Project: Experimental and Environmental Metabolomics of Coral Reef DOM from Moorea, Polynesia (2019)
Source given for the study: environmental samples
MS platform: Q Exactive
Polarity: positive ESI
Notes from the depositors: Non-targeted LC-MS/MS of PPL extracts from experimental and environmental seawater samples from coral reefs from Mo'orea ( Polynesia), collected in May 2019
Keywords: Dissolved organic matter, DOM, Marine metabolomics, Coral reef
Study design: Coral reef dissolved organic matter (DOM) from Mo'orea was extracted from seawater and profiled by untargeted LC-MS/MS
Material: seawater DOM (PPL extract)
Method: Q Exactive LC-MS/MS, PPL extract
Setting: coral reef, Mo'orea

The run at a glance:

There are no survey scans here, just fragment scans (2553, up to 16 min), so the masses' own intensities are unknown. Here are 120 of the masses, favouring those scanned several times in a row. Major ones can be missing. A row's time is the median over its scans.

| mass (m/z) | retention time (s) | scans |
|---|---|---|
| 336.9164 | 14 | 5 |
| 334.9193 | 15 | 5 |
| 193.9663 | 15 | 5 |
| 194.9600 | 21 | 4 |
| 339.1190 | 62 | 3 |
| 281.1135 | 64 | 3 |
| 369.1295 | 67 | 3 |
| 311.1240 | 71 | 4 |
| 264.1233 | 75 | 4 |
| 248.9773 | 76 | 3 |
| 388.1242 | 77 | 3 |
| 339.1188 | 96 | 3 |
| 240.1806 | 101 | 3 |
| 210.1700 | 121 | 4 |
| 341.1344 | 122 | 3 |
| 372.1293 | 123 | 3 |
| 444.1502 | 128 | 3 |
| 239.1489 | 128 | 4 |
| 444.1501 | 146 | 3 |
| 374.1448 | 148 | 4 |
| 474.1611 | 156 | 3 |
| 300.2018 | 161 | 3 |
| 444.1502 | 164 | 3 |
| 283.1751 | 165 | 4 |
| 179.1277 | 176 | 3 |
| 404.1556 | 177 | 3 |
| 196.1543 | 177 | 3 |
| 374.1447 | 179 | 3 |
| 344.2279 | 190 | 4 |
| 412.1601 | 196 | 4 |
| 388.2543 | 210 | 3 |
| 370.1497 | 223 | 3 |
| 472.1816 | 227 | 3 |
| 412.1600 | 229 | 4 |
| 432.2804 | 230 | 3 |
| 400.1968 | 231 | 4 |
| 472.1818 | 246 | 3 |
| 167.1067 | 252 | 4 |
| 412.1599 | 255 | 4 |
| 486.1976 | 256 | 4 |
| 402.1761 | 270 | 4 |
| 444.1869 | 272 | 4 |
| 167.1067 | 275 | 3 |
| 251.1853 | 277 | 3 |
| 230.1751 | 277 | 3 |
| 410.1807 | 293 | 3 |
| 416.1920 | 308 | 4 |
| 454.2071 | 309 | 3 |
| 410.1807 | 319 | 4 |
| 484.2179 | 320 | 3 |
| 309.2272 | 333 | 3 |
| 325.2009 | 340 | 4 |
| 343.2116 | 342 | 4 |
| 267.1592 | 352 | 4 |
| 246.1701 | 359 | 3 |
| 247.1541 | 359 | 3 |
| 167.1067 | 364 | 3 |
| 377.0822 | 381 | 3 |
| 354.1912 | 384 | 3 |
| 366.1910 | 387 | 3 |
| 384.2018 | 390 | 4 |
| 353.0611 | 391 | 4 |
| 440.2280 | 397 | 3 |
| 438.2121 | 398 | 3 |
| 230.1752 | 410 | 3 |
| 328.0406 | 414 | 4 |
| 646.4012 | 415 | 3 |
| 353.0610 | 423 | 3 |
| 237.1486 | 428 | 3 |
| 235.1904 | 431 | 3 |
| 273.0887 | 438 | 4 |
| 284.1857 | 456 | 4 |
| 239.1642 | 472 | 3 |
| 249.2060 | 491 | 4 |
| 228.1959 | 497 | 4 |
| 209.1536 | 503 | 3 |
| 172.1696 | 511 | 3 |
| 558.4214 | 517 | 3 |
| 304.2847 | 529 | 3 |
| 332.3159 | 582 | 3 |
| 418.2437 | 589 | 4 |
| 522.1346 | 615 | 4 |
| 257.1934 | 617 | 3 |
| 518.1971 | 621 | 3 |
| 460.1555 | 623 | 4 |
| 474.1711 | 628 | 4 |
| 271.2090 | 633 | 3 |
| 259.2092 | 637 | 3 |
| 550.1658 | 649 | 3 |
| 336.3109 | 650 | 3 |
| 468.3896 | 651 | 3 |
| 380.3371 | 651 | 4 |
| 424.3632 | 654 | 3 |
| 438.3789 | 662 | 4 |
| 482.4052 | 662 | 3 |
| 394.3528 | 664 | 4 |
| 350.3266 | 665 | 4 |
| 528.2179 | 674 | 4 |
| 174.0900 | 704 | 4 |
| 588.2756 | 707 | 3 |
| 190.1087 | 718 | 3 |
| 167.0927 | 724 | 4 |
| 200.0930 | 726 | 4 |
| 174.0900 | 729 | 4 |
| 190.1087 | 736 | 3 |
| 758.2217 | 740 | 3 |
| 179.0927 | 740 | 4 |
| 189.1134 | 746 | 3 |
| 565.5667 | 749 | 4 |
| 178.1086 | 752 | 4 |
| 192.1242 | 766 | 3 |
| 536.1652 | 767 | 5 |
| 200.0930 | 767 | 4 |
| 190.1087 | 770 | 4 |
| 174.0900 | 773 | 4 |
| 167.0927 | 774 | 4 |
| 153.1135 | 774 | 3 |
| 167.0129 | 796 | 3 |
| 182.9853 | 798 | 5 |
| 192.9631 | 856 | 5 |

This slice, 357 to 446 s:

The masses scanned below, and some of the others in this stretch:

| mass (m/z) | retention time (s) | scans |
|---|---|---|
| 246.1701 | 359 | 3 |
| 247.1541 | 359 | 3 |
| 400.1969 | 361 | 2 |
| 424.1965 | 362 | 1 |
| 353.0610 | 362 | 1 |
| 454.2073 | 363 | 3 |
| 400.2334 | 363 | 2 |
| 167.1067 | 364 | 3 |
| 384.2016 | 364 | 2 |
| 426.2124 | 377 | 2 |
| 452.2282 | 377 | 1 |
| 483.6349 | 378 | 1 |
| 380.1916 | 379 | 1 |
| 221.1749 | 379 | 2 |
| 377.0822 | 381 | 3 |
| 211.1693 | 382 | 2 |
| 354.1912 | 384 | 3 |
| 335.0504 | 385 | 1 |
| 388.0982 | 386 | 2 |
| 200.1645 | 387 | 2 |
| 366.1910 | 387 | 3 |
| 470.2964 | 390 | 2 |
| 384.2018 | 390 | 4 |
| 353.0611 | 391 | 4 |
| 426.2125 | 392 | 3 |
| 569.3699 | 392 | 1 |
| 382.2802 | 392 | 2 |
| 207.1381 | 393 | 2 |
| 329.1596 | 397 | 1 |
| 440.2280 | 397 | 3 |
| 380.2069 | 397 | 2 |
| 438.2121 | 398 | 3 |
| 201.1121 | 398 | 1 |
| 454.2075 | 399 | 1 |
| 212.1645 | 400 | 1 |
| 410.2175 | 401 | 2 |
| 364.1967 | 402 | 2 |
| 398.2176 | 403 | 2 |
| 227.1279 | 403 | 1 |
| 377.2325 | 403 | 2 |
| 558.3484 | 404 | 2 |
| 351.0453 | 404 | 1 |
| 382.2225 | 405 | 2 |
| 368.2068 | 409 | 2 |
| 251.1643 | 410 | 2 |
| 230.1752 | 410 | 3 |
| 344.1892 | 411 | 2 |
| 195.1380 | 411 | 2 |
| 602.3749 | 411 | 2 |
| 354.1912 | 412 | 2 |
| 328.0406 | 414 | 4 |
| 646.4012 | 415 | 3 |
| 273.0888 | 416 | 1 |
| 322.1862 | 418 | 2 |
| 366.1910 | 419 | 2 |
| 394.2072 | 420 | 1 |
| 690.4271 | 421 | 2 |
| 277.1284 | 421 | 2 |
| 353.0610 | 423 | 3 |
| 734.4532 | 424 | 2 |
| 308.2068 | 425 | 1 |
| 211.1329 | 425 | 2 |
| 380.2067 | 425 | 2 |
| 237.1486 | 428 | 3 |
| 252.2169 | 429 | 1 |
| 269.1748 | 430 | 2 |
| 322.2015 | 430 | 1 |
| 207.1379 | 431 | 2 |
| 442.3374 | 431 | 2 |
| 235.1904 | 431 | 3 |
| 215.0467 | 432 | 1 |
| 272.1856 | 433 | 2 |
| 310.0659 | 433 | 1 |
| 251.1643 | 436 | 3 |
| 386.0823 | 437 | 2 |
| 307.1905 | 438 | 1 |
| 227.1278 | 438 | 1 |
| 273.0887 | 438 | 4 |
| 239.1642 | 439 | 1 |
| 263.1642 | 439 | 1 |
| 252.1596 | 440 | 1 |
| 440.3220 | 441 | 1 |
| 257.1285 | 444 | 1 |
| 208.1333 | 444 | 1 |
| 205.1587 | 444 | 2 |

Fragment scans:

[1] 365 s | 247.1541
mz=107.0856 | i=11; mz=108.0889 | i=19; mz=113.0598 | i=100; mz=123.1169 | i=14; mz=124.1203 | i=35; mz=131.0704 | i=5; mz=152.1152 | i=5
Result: C12H23O5+; most likely C12H22O5 as [M+H]+. No structure assigned. Estimated probability 0.83.
Peaks: 107.0856 C8H11+ | 113.0598 C6H9O2+ | 123.1169 C9H15+ | 131.0704 C6H11O3+

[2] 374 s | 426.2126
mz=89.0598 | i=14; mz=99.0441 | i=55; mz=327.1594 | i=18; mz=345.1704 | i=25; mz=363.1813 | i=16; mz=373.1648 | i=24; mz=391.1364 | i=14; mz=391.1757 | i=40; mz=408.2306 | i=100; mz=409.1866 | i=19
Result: C21H32NO8+; most likely C21H28O8 as [M+NH4]+. No structure assigned. Estimated probability 0.96.
Peaks: 89.0598 C4H9O2+ | 99.0441 C5H7O2+ | 327.1594 C20H23O4+ | 345.1704 C20H25O5+ | 363.1813 C20H27O6+ (CH5NO2 lost) | 373.1648 C21H25O6+ (2 H2O + NH3 lost) | 391.1757 C21H27O7+ (H2O + NH3 lost) | 409.1866 C21H29O8+ (NH3 lost)

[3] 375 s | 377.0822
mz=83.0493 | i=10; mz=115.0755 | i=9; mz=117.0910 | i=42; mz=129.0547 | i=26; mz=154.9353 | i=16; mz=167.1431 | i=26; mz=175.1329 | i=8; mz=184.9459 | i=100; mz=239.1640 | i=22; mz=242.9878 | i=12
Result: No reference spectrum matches. Formula: undetermined. Small ions: 167.1431 C11H19O+, 129.0547 C6H9O3+, 117.0910 C6H13O2+, 115.0755 C6H11O2+, 83.0493 C5H7O+.

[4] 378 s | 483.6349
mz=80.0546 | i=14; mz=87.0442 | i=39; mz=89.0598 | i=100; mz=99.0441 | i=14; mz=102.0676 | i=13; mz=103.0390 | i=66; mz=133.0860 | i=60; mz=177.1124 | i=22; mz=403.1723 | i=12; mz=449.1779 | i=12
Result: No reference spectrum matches. Formula: undetermined. Small ions: 133.0860 C6H13O3+, 103.0390 C4H7O3+, 99.0441 C5H7O2+, 89.0598 C4H9O2+, 87.0442 C4H7O2+.

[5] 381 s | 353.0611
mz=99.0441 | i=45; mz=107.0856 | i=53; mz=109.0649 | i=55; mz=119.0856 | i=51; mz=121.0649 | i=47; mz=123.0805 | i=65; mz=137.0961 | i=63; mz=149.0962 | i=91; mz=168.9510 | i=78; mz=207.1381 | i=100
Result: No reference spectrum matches. Formula: undetermined. Small ions: 149.0962 C10H13O+, 137.0961 C9H13O+, 123.0805 C8H11O+, 121.0649 C8H9O+, 119.0856 C9H11+, 109.0649 C7H9O+, 107.0856 C8H11+, 99.0441 C5H7O2+.

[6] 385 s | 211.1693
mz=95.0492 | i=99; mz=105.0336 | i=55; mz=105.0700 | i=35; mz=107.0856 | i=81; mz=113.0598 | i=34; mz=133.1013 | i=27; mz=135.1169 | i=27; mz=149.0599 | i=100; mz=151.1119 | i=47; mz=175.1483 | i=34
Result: C13H23O2+; most likely C13H22O2 as [M+H]+. No structure assigned. Estimated probability 0.92.
Peaks: 95.0492 C6H7O+ | 105.0700 C8H9+ | 107.0856 C8H11+ | 113.0598 C6H9O2+ (C7H14 lost) | 133.1013 C10H13+ | 135.1169 C10H15+ (C3H8O2 lost) | 151.1119 C10H15O+ (C3H8O lost) | 175.1483 C13H19+ (2 H2O lost)

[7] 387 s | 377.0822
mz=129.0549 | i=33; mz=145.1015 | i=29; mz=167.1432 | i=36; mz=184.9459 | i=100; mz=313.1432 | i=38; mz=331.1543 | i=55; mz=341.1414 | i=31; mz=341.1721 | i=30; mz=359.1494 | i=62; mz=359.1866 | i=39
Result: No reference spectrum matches. Formula: undetermined. Small ions: 167.1432 C11H19O+, 145.1015 C11H13+, 129.0549 C6H9O3+.

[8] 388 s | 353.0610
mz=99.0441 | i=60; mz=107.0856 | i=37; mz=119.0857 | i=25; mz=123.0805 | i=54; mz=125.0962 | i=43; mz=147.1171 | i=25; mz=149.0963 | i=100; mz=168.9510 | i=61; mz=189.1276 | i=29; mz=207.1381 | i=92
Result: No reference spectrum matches. Formula: undetermined. Small ions: 149.0963 C10H13O+, 147.1171 C11H15+, 125.0962 C8H13O+, 123.0805 C8H11O+, 119.0857 C9H11+, 107.0856 C8H11+, 99.0441 C5H7O2+.

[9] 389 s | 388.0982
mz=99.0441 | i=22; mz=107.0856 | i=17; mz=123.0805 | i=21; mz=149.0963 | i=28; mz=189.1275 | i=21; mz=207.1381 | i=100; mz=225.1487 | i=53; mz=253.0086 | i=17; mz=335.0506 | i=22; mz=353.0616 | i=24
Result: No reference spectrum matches. Formula: undetermined. Precursor loses H2O + NH3 to 353.0616. Small ions: 149.0963 C10H13O+, 123.0805 C8H11O+, 107.0856 C8H11+, 99.0441 C5H7O2+.

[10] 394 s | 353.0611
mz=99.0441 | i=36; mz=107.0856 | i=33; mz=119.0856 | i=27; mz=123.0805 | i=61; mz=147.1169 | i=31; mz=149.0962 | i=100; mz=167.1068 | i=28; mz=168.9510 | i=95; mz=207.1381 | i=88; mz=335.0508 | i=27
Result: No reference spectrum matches. Formula: undetermined. Precursor loses H2O to 335.0508. Small ions: 149.0962 C10H13O+, 147.1169 C11H15+, 123.0805 C8H11O+, 119.0856 C9H11+, 107.0856 C8H11+, 99.0441 C5H7O2+.

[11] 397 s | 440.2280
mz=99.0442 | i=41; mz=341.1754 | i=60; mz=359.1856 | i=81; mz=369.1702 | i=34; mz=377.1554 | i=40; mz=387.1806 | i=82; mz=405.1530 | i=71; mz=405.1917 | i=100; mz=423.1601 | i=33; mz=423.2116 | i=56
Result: C22H34NO8+; most likely C22H30O8 as [M+NH4]+. No structure assigned. Estimated probability 0.89.
Peaks: 99.0442 C5H7O2+ | 341.1754 C21H25O4+ | 359.1856 C21H27O5+ | 369.1702 C22H25O5+ | 387.1806 C22H27O6+ (2 H2O + NH3 lost) | 405.1917 C22H29O7+ (H2O + NH3 lost)

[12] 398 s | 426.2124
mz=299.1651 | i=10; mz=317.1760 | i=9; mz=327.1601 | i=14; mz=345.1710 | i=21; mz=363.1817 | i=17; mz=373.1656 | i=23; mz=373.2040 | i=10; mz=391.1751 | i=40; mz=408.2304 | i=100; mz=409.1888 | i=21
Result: C21H32NO8+; most likely C21H28O8 as [M+NH4]+. No structure assigned.

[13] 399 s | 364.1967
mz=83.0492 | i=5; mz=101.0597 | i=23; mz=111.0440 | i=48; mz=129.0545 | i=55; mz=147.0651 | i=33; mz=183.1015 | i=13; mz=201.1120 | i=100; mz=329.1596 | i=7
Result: Tentatively 6-[4-(5-carboxypentanoyloxy)butoxy]-6-oxohexanoic acid, O=C(O)CCCCC(=O)OCCCCOC(=O)CCCCC(=O)O or a related isomer (C16H26O8, [M+NH4]+). Estimated probability 0.51. Likely class: Carboxylic acids and derivatives.
Structure candidates for C16H26O8 [M+NH4]+, most likely first: 6-[4-(5-carboxypentanoyloxy)butoxy]-6-oxohexanoic acid, O=C(O)CCCCC(=O)OCCCCOC(=O)CCCCC(=O)O, p=0.41 | 6-[3-(5-carboxypentanoyloxy)butoxy]-6-oxohexanoic acid, CC(CCOC(=O)CCCCC(=O)O)OC(=O)CCCCC(=O)O, p=0.15 | something else, p=0.44
Peaks: 83.0492 C5H7O+ | 101.0597 C5H9O2+ | 111.0440 C6H7O2+ | 129.0545 C6H9O3+ | 147.0651 C6H11O4+ | 183.1015 C10H15O3+ | 201.1120 C10H17O4+ | 329.1596 C16H25O7+ (H2O + NH3 lost)

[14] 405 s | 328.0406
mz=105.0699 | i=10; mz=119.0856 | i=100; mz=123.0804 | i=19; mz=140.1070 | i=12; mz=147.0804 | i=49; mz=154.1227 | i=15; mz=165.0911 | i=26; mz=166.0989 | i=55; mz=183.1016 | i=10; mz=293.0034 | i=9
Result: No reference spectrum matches. Candidate ion formulas, none certain: C14H15ClNO4S+ 0.40. Small ions: 123.0804 C8H11O+, 119.0856 C9H11+, 105.0699 C8H9+.

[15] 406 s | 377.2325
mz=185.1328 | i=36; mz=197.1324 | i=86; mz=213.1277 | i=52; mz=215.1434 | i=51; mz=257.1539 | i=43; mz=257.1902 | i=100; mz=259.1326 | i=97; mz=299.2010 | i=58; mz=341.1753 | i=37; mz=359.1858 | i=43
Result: C22H33O5+; most likely C22H32O5 as [M+H]+. No structure assigned. Estimated probability 0.86.
Peaks: 185.1328 C14H17+ | 197.1324 C15H17+ | 213.1277 C15H17O+ | 215.1434 C15H19O+ | 257.1539 C17H21O2+ | 257.1902 C18H25O+ | 259.1326 C16H19O3+ | 299.2010 C20H27O2+ (C2H6O3 lost)

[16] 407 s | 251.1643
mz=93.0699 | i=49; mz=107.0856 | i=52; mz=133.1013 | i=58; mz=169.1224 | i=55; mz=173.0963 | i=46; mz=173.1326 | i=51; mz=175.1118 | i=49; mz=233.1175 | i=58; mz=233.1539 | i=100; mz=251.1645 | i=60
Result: C15H23O3+; most likely C15H22O3 as [M+H]+. No structure assigned. Estimated probability 0.83.
Peaks: 93.0699 C7H9+ | 107.0856 C8H11+ | 133.1013 C10H13+ | 169.1224 C10H17O2+ (C5H6O lost) | 173.0963 C12H13O+ | 173.1326 C13H17+ (C2H6O3 lost) | 175.1118 C12H15O+ (C3H8O2 lost) | 233.1539 C15H21O2+ (H2O lost) | 251.1645 C15H23O3+ (precursor)

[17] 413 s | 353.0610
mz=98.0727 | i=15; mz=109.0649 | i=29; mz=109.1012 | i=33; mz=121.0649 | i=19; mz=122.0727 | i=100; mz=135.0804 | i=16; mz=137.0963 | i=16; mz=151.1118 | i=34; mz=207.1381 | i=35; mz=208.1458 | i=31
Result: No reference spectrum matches. Formula: undetermined. Small ions: 151.1118 C10H15O+, 137.0963 C9H13O+, 135.0804 C9H11O+, 121.0649 C8H9O+, 109.1012 C8H13+, 109.0649 C7H9O+.

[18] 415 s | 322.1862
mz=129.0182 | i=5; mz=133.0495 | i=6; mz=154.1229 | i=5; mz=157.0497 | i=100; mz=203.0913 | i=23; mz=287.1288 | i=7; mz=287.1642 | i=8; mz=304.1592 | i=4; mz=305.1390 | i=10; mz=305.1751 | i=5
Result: C14H28NO7+; most likely C14H24O7 as [M+NH4]+. No structure assigned. Estimated probability 0.90.
Peaks: 129.0182 C5H5O4+ | 133.0495 C5H9O4+ | 154.1229 C9H16NO+ | 157.0497 C7H9O4+ | 203.0913 C9H15O5+

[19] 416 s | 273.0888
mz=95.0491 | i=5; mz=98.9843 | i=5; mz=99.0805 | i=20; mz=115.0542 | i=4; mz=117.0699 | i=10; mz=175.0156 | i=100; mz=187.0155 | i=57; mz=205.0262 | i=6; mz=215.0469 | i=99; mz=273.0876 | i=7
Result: Best ion formula, uncertain: C12H18O5P+. Estimated probability 0.78.
Peaks: 95.0491 C6H7O+ | 98.9843 H4O4P+ | 99.0805 C6H11O+ | 115.0542 C9H7+ | 117.0699 C9H9+ | 175.0156 C6H8O4P+ (C6H10O lost) | 187.0155 C7H8O4P+ (C5H10O lost) | 205.0262 C7H10O5P+ (C5H8 lost) | 215.0469 C9H12O4P+ (C3H6O lost) | 273.0876 C12H18O5P+ (precursor)

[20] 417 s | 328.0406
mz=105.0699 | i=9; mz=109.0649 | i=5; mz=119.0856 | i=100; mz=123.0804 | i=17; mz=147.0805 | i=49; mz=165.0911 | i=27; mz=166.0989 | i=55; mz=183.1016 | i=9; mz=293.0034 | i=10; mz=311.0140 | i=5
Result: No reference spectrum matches. Candidate ion formulas, none certain: C14H15ClNO4S+ 0.42. Small ions: 123.0804 C8H11O+, 119.0856 C9H11+, 105.0699 C8H9+.

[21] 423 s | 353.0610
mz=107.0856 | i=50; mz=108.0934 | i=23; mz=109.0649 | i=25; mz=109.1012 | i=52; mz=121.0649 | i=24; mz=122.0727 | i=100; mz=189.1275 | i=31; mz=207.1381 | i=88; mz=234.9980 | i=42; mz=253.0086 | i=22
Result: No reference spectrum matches. Formula: undetermined. Small ions: 121.0649 C8H9O+, 109.1012 C8H13+, 109.0649 C7H9O+, 107.0856 C8H11+.

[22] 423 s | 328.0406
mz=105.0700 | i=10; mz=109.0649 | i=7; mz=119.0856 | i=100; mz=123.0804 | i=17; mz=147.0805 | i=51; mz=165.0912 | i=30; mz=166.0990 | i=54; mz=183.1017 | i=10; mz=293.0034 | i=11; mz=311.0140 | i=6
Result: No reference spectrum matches. Candidate ion formulas, none certain: C14H15ClNO4S+ 0.38. Precursor loses H2O + NH3 to 293.0034. Small ions: 123.0804 C8H11O+, 119.0856 C9H11+, 109.0649 C7H9O+, 105.0700 C8H9+.

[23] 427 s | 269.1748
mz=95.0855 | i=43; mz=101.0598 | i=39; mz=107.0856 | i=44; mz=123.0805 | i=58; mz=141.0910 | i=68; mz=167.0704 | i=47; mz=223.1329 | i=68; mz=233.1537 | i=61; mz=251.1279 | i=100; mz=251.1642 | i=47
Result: Composition C15H25O4+; not identified further. Estimated probability 0.99.
Peaks: 95.0855 C7H11+ | 101.0598 C5H9O2+ | 107.0856 C8H11+ | 123.0805 C8H11O+ | 141.0910 C8H13O2+ | 167.0704 C9H11O3+ | 223.1329 C13H19O3+ (C2H6O lost) | 233.1537 C15H21O2+ (2 H2O lost) | 251.1642 C15H23O3+ (H2O lost)

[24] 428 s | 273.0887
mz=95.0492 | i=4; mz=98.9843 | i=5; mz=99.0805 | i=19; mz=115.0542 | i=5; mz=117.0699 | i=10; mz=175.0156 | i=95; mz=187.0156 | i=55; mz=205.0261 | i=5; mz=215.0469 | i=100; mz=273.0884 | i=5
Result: Best ion formula, uncertain: C12H18O5P+. Estimated probability 0.78.
Peaks: 95.0492 C6H7O+ | 98.9843 H4O4P+ | 99.0805 C6H11O+ | 115.0542 C9H7+ | 117.0699 C9H9+ | 175.0156 C6H8O4P+ (C6H10O lost) | 187.0156 C7H8O4P+ (C5H10O lost) | 205.0261 C7H10O5P+ (C5H8 lost) | 215.0469 C9H12O4P+ (C3H6O lost) | 273.0884 C12H18O5P+ (precursor)

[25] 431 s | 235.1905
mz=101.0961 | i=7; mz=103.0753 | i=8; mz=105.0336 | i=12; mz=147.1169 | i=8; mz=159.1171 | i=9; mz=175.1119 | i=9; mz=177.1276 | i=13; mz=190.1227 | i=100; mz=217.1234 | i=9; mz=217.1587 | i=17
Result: Composition C12H27O4+; not identified further. A better scan would help confirm this. Some main peaks are unassigned, so the spectrum may be mixed.

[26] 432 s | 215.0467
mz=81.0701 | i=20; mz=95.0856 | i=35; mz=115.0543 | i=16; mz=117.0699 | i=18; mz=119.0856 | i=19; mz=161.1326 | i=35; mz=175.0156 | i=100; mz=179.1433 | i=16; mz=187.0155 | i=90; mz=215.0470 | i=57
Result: C9H12O4P+; most likely C9H11O4P as [M+H]+. No structure assigned. Estimated probability 0.91.
Peaks: 81.0701 C6H9+ | 95.0856 C7H11+ | 115.0543 C9H7+ | 117.0699 C9H9+ (H3PO4 lost) | 119.0856 C9H11+ (HO4P lost) | 175.0156 C6H8O4P+ (C3H4 lost) | 187.0155 C7H8O4P+ (C2H4 lost) | 215.0470 C9H12O4P+ (precursor)

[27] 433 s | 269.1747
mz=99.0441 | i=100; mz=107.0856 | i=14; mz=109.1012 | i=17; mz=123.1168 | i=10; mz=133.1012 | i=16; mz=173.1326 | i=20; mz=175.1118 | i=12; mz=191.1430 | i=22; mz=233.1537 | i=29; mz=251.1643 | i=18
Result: Composition C15H25O4+; not identified further. Estimated probability 1.00.
Peaks: 99.0441 C5H7O2+ | 107.0856 C8H11+ | 109.1012 C8H13+ | 123.1168 C9H15+ | 133.1012 C10H13+ | 173.1326 C13H17+ | 175.1118 C12H15O+ | 191.1430 C13H19O+ (C2H6O3 lost) | 233.1537 C15H21O2+ (2 H2O lost) | 251.1643 C15H23O3+ (H2O lost)

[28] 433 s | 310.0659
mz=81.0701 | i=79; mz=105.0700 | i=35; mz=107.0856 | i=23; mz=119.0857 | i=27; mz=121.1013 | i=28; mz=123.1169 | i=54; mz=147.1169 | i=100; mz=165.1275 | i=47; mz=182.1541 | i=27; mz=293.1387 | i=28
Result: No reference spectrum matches. Candidate ion formulas, none certain: C15H17ClNO2S+ 0.72. The first would be C15H16ClNO2S as [M+H]+. If C15H17ClNO2S+: fragment formulas: 147.1169 C11H15+, 123.1169 C9H15+, 121.1013 C9H13+, 119.0857 C9H11+, 107.0856 C8H11+, 105.0700 C8H9+, 81.0701 C6H9+.

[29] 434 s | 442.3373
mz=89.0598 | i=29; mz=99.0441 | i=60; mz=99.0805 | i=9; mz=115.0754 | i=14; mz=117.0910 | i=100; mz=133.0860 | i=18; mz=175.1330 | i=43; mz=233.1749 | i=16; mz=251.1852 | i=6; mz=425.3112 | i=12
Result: Tentatively PPG (7), CC(O)COC(C)COC(C)COC(C)COC(C)COC(C)COC(C)CO or a related isomer (C21H44O8, [M+NH4]+). Estimated probability 0.56.
Peaks: 89.0598 C4H9O2+ | 99.0441 C5H7O2+ | 99.0805 C6H11O+ | 115.0754 C6H11O2+ | 117.0910 C6H13O2+ | 133.0860 C6H13O3+ | 175.1330 C9H19O3+ | 233.1749 C12H25O4+ | 251.1852 C12H27O5+ | 425.3112 C21H45O8+ (NH3 lost)

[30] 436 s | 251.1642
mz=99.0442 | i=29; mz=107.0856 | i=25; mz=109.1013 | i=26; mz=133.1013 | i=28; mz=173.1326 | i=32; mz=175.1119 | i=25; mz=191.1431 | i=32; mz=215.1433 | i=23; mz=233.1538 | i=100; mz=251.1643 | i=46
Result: Composition C15H23O3+; not identified further. Estimated probability 1.00.
Peaks: 99.0442 C5H7O2+ | 107.0856 C8H11+ | 109.1013 C8H13+ | 133.1013 C10H13+ | 173.1326 C13H17+ (C2H6O3 lost) | 175.1119 C12H15O+ (C3H8O2 lost) | 191.1431 C13H19O+ (C2H4O2 lost) | 215.1433 C15H19O+ (2 H2O lost) | 233.1538 C15H21O2+ (H2O lost) | 251.1643 C15H23O3+ (precursor)

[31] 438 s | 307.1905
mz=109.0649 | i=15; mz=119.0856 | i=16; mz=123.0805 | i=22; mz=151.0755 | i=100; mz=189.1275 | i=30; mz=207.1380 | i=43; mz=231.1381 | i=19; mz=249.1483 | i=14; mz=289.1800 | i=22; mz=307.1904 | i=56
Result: Composition C18H27O4+; not identified further. Estimated probability 1.00.
Peaks: 109.0649 C7H9O+ | 119.0856 C9H11+ | 123.0805 C8H11O+ | 151.0755 C9H11O2+ | 189.1275 C13H17O+ | 207.1380 C13H19O2+ | 231.1381 C15H19O2+ (C3H8O2 lost) | 249.1483 C15H21O3+ (C3H6O lost) | 289.1800 C18H25O3+ (H2O lost) | 307.1904 C18H27O4+ (precursor)

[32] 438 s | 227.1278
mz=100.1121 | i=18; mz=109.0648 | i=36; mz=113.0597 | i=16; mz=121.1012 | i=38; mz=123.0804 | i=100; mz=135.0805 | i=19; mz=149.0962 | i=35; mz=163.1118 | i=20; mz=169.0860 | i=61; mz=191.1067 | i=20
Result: Composition C12H19O4+; not identified further. Estimated probability 1.00.
Peaks: 109.0648 C7H9O+ | 113.0597 C6H9O2+ | 121.1012 C9H13+ | 123.0804 C8H11O+ | 135.0805 C9H11O+ (C3H8O3 lost) | 149.0962 C10H13O+ (C2H6O3 lost) | 163.1118 C11H15O+ (CH2O2 + H2O lost) | 169.0860 C9H13O3+ (C3H6O lost) | 191.1067 C12H15O2+ (2 H2O lost)

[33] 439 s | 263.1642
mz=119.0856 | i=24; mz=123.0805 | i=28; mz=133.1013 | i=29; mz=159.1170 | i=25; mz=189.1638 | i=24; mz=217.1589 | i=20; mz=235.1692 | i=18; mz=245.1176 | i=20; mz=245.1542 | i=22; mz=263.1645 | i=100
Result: Composition C16H23O3+; not identified further. Estimated probability 1.00.
Peaks: 119.0856 C9H11+ | 123.0805 C8H11O+ | 133.1013 C10H13+ | 159.1170 C12H15+ | 189.1638 C14H21+ (C2H2O3 lost) | 217.1589 C15H21O+ (CH2O2 lost) | 235.1692 C15H23O2+ (CO lost) | 245.1542 C16H21O2+ (H2O lost) | 263.1645 C16H23O3+ (precursor)

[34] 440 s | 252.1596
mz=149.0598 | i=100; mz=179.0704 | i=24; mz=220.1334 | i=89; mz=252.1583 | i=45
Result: Composition C14H22NO3+; not identified further. Estimated probability 1.00. Likely class: Benzene and substituted derivatives.
Peaks: 149.0598 C9H9O2+ | 179.0704 C10H11O3+ (C4H11N lost) | 220.1334 C13H18NO2+ (CH4O lost) | 252.1583 C14H22NO3+ (precursor)

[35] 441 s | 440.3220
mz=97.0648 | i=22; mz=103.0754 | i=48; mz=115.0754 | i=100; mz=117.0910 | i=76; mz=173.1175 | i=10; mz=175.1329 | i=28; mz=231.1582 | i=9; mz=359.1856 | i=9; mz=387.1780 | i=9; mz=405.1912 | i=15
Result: C21H46NO8+; most likely C21H42O8 as [M+NH4]+. No structure assigned. Estimated probability 0.96.
Peaks: 97.0648 C6H9O+ | 103.0754 C5H11O2+ | 115.0754 C6H11O2+ | 117.0910 C6H13O2+ | 173.1175 C9H17O3+ | 175.1329 C9H19O3+ | 231.1582 C12H23O4+

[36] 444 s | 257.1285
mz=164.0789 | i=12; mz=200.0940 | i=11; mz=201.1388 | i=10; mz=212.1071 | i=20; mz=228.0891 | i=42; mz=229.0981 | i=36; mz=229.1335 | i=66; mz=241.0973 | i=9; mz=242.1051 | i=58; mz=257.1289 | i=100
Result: Composition C15H17N2O2+; not identified further. Estimated probability 1.00.
Peaks: 200.0940 C12H12N2O+• | 201.1388 C13H17N2+ (C2O2 lost) | 212.1071 C14H14NO+ (CH3NO lost) | 228.0891 C13H12N2O2+• | 229.0981 C13H13N2O2+ (C2H4 lost) | 229.1335 C14H17N2O+ (CO lost) | 241.0973 C14H13N2O2+ (CH4 lost) | 242.1051 C14H14N2O2+• | 257.1289 C15H17N2O2+ (precursor)

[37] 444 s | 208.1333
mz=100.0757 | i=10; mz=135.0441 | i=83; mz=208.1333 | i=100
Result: Composition C12H18NO2+; not identified further. Estimated probability 1.00. Likely class: Benzene and substituted derivatives.
Peaks: 100.0757 C5H10NO+ | 135.0441 C8H7O2+ (C4H11N lost) | 208.1333 C12H18NO2+ (precursor)

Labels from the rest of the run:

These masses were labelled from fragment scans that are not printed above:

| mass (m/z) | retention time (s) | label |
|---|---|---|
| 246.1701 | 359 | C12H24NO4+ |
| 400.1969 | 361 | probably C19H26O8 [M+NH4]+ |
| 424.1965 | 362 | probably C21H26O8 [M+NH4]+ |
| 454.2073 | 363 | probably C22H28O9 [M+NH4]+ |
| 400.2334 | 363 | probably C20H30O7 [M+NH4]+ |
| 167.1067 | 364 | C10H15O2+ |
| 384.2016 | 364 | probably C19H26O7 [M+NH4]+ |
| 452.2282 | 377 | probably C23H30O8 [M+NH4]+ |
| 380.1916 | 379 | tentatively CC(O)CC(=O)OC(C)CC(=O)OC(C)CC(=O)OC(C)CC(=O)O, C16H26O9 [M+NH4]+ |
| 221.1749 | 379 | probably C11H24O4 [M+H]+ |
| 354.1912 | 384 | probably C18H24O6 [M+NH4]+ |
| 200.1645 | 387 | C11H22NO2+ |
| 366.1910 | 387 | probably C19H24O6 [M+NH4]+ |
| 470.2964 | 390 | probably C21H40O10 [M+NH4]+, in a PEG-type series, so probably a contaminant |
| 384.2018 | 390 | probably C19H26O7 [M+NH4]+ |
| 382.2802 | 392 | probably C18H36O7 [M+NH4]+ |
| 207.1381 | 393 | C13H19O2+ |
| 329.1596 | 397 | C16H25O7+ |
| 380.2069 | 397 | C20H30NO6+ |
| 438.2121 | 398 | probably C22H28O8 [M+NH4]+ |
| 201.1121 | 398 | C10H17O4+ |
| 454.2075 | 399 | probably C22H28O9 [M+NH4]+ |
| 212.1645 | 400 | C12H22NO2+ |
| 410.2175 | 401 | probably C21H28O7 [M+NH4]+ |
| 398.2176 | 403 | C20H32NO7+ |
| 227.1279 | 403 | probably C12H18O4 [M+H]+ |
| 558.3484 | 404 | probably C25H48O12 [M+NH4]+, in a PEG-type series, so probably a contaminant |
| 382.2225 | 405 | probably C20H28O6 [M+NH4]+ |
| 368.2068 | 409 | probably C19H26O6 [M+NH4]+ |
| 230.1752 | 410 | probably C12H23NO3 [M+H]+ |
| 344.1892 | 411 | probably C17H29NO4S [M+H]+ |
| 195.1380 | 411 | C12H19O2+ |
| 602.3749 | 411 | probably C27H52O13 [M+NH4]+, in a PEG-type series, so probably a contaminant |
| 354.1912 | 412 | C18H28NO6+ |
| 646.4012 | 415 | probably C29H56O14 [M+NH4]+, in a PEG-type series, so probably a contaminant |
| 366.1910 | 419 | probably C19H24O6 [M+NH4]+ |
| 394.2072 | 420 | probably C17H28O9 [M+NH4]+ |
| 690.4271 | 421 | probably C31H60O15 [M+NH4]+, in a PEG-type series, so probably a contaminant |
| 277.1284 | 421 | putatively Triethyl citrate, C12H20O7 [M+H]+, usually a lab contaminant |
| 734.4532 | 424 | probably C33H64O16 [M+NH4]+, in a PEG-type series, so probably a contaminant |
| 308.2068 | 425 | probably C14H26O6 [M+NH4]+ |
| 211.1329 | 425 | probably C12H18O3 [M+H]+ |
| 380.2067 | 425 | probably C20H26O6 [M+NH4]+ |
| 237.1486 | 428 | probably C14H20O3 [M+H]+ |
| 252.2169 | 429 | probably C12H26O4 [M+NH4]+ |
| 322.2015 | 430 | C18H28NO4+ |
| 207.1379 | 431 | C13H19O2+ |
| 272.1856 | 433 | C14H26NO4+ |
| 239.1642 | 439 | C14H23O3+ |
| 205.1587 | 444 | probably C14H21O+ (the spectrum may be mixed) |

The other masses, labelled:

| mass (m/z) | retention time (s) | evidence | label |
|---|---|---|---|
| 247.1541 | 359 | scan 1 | probably C12H22O5 [M+H]+ |
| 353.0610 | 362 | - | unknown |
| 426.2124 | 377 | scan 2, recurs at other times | probably C21H28O8 [M+NH4]+ (perhaps background, or a peak's tail) |
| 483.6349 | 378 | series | probably a PEG-type polymer or detergent, one of a series 44.026 Da apart in neutral mass |
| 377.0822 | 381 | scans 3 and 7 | unknown |
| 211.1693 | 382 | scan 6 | probably C13H22O2 [M+H]+ |
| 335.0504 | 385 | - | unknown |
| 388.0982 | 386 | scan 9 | unknown |
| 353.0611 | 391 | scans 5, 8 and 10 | unknown |
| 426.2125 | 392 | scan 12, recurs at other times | probably C21H28O8 [M+NH4]+ (perhaps background, or a peak's tail) |
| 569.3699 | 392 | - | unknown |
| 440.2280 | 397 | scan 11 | probably C22H30O8 [M+NH4]+ |
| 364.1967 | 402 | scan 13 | tentatively 6-[4-(5-carboxypentanoyloxy)butoxy]-6-oxohexanoic acid or an isomer, C16H26O8 [M+NH4]+, usually a lab contaminant |
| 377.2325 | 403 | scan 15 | probably C22H32O5 [M+H]+ |
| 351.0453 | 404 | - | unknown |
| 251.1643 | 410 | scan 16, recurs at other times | probably C15H22O3 [M+H]+ (perhaps background, or a peak's tail) |
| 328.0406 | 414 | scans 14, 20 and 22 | unknown |
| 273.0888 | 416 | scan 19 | tentatively C12H18O5P+ |
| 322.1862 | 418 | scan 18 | probably C14H24O7 [M+NH4]+ |
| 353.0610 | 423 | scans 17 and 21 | unknown |
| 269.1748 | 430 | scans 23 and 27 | C15H25O4+ |
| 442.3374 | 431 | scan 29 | tentatively PPG (7) or an isomer, C21H44O8 [M+NH4]+, usually a lab contaminant |
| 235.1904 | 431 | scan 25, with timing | probably [M+H]+ of the molecule that gives 252.2169 (C12H26O4) |
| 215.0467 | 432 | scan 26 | probably C9H11O4P [M+H]+ |
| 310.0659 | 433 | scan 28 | unknown |
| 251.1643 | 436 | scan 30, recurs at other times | C15H23O3+ (perhaps background, or a peak's tail) |
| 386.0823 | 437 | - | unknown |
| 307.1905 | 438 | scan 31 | C18H27O4+ |
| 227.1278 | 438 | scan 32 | C12H19O4+ |
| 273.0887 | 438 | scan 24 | tentatively C12H18O5P+ |
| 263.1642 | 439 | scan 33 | C16H23O3+ |
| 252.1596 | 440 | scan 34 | C14H22NO3+ |
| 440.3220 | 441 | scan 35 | probably C21H42O8 [M+NH4]+ |
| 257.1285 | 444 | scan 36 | C15H17N2O2+ |
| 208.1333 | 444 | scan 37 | C12H18NO2+ |

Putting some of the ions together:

- At 429 s, 2 masses probably come from one molecule, C12H26O4: 252.2169 [M+NH4]+ and 235.1904 [M+H]+.